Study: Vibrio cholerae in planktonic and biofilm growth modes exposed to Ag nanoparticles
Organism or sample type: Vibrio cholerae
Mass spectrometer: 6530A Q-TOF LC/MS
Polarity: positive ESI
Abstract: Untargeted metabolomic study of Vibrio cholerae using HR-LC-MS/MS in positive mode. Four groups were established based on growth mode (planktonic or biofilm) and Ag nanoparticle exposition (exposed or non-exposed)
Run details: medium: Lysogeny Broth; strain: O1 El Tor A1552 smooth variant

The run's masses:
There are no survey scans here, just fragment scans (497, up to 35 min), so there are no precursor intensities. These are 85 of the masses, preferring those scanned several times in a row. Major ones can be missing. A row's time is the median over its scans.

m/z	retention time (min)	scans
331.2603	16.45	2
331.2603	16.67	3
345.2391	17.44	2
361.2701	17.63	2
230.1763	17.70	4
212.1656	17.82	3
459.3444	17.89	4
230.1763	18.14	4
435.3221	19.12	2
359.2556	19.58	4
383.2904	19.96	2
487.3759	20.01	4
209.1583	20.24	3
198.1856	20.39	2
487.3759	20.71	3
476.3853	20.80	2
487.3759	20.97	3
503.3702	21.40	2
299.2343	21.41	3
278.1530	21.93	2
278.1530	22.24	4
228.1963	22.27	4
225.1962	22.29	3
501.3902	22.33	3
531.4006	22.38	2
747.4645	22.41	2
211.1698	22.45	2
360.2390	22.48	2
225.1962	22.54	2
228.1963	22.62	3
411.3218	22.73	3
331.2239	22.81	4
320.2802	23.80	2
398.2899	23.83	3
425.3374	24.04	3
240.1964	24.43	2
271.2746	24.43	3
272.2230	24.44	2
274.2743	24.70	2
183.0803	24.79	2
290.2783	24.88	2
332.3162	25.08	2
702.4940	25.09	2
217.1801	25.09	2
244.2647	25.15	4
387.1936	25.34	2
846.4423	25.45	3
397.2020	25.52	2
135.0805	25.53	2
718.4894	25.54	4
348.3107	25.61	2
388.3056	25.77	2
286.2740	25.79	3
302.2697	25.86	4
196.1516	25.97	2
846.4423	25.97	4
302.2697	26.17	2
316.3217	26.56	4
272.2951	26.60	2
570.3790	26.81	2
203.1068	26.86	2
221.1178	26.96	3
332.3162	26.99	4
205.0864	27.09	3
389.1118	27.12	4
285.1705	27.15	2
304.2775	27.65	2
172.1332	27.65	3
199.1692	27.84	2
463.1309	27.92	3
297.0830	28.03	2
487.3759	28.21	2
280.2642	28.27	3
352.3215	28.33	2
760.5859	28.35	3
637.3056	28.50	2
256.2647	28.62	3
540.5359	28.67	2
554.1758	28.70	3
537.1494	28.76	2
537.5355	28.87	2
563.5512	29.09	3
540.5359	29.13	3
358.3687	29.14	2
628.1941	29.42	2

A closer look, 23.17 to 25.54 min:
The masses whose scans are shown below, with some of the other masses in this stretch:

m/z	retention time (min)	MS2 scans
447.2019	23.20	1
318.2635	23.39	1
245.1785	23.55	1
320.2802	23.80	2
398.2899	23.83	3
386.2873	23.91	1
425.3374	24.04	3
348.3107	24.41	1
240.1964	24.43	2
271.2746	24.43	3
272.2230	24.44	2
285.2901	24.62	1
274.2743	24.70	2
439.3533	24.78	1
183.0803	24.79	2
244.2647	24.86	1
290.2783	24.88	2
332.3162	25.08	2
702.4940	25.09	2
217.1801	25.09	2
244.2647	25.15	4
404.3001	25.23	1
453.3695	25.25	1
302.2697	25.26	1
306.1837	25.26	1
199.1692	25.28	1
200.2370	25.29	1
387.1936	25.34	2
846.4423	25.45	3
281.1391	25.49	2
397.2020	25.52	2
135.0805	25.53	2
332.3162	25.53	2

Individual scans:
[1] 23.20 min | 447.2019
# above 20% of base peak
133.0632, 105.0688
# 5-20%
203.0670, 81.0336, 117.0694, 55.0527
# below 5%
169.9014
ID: Likely formula C24H30O8 ([M+H]+, ion C24H31O8+). Much of the strong signal is not assigned to this ion.

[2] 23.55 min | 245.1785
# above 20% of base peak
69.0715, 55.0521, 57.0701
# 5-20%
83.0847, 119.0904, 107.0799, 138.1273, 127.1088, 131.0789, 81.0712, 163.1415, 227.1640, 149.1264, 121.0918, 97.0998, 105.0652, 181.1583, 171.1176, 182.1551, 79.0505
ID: Small ions: 138.1273 C9H16N+, 83.0847 C6H11+, 57.0701 C4H9+. No confident formula. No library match.

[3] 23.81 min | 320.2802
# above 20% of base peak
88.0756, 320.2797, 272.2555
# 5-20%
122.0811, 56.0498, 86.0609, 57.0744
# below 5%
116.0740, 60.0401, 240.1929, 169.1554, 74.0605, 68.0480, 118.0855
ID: Composition C17H38NO4+; not identified further. (p = 0.92).
Structure candidates for C17H37NO4 [M+H]+, most likely first: [O-][N+](CCO)(CCO)CCCCCCCCCCCCCO (in silico) 6%; CCCCCCCCCCCC(O)C[N+]([O-])(CCO)CCO (in silico) 5%; CCCCCCCCCCC(O)CC[N+]([O-])(CCO)CCO (in silico) 3%; something else 86%
Peaks: 56.0498 = C3H6N+; 88.0756 = C4H10NO+; 122.0811 = C4H12NO3+; 320.2797 = precursor

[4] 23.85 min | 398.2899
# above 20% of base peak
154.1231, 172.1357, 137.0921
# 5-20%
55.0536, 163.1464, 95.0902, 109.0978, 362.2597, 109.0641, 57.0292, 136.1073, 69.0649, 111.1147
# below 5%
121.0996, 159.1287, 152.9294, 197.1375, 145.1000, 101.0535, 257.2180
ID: Tentative composition C22H40NO5+. This scan alone may not settle the call. Much of the strong signal is not assigned to this ion.

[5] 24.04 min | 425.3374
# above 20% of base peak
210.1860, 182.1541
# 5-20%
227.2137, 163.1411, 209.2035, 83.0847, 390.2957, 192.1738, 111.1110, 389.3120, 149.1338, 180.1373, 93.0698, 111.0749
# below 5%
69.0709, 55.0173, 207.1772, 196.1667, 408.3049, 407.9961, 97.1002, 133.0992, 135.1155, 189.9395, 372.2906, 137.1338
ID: Tentative composition C24H45N2O4+. This scan alone may not settle the call.

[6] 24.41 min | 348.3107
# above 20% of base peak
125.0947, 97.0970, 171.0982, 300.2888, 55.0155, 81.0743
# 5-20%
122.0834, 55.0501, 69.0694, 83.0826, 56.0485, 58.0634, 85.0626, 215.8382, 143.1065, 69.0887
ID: Small ions: 143.1065 C8H15O2+, 69.0694 C5H9+, 56.0485 C3H6N+. No confident formula. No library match.

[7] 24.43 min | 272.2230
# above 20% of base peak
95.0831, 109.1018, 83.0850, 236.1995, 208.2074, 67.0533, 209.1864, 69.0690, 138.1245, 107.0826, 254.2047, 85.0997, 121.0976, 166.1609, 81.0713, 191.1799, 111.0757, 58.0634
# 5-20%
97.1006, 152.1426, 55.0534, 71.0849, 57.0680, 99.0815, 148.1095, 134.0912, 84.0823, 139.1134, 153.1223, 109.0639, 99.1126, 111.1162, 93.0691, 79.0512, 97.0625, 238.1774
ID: Composition C15H30NO3+; not identified further. This scan alone may not settle the call.

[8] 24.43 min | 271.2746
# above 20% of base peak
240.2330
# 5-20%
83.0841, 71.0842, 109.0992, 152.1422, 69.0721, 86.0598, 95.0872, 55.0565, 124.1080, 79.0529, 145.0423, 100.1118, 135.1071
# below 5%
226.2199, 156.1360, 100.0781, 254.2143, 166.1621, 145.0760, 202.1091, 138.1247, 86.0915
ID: Composition C16H35N2O+; not identified further. This scan alone may not settle the call.

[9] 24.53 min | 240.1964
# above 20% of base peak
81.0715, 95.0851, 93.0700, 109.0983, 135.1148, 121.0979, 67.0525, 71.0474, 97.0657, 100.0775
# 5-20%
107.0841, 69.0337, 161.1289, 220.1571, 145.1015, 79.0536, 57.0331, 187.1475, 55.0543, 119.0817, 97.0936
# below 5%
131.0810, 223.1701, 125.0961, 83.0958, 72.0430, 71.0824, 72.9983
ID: Composition C14H26NO2+; not identified further. This scan alone may not settle the call. Much of the strong signal is not assigned to this ion.

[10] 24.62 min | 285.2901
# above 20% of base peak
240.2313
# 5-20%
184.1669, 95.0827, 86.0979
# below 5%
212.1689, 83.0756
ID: Likely formula C17H36N2O ([M+H]+, ion C17H37N2O+). (p = 0.76).
Structure candidates for C17H36N2O [M+H]+, most likely first: N-[3-(Dimethylamino)propyl]dodecanamide, CCCCCCCCCCCC(=O)NCCCN(C)C 49%; N-[2-(dimethylamino)ethyl]tridecanamide, CCCCCCCCCCCCC(=O)NCCN(C)C 5%; N-[3-(ethylamino)propyl]dodecanamide, CCCCCCCCCCCC(=O)NCCCNCC 4%; something else 42%
Peaks: 240.2313 = C15H30NO+

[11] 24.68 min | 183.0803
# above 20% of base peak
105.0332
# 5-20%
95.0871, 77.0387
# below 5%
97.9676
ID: Likely formula C13H10O ([M+H]+, ion C13H11O+). (p = 0.90).
Structure candidates for C13H10O [M+H]+, most likely first: Benzophenone, O=C(c1ccccc1)c1ccccc1 48%; something else 52%
Peaks: 77.0387 = C6H5+; 105.0332 = C7H5O+

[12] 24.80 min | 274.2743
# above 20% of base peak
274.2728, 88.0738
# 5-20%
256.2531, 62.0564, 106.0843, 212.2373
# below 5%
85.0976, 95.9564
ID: Likely formula C16H35NO2 ([M+H]+, ion C16H36NO2+).

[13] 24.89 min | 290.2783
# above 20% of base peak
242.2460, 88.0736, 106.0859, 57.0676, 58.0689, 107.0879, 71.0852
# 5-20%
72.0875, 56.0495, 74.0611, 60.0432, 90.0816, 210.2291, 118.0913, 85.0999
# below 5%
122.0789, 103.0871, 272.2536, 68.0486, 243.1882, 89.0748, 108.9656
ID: Small ions: 106.0859 C4H12NO2+, 71.0852 C5H11+, 56.0495 C3H6N+. No confident formula. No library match.

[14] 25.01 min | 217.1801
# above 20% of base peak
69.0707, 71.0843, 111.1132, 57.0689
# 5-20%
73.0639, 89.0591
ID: Composition C12H25O3+; not identified further. This scan alone may not settle the call.

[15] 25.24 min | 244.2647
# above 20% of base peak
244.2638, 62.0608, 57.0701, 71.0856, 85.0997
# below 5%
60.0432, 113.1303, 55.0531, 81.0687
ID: Likely formula C15H33NO ([M+H]+, ion C15H34NO+). (p = 0.99).
Structure candidates for C15H33NO [M+H]+, most likely first: 2-(tridecan-2-ylamino)ethanol, CCCCCCCCCCCC(C)NCCO 16%; something else 84%
Peaks: 57.0701 = C4H9+; 62.0608 = C2H8NO+; 71.0856 = C5H11+; 244.2638 = precursor

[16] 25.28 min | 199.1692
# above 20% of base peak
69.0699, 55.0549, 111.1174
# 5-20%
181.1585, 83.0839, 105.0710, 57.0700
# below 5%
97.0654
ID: Composition C12H23O2+; not identified further. (p = 1.00).
Peaks: 55.0549 = C4H7+; 57.0700 = C4H9+; 69.0699 = C5H9+; 111.1174 = C8H15+; 181.1585 = C12H21O+

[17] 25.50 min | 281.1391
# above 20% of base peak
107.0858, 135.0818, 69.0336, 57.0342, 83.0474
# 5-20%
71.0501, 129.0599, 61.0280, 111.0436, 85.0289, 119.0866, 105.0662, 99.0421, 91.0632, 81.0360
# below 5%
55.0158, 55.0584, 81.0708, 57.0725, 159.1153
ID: Composition C15H21O5+; not identified further. Another ion of the same compound would help confirm this. (p = 0.93).
Peaks: 57.0342 = C3H5O+; 61.0280 = C2H5O2+; 69.0336 = C4H5O+; 85.0289 = C4H5O2+; 107.0858 = C8H11+; 111.0436 = C6H7O2+

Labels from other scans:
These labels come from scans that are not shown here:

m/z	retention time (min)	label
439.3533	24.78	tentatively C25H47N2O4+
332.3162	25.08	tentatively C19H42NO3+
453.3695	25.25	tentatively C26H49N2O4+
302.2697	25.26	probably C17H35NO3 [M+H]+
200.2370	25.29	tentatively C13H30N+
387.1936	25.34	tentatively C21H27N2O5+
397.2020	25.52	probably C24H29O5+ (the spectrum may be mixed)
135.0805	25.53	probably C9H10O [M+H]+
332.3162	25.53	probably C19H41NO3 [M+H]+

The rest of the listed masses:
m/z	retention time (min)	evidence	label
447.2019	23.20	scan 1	probably C24H30O8 [M+H]+ (the spectrum may be mixed)
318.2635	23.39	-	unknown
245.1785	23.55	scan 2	unknown
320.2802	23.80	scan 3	C17H38NO4+
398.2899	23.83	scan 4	tentatively C22H40NO5+ (the spectrum may be mixed)
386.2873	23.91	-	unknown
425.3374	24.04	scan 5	tentatively C24H45N2O4+
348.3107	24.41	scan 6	unknown
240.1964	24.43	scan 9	probably C14H26NO2+ (the spectrum may be mixed)
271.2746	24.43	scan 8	probably C16H35N2O+
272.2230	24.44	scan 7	probably C15H30NO3+
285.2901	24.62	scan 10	probably C17H36N2O [M+H]+
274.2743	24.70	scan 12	probably C16H35NO2 [M+H]+
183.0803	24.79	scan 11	probably C13H10O [M+H]+
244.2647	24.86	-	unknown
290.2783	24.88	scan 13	unknown
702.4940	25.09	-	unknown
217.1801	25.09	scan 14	probably C12H25O3+
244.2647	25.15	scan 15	probably C15H33NO [M+H]+
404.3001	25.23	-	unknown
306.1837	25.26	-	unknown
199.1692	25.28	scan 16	C12H23O2+
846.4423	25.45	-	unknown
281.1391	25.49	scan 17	probably C15H21O5+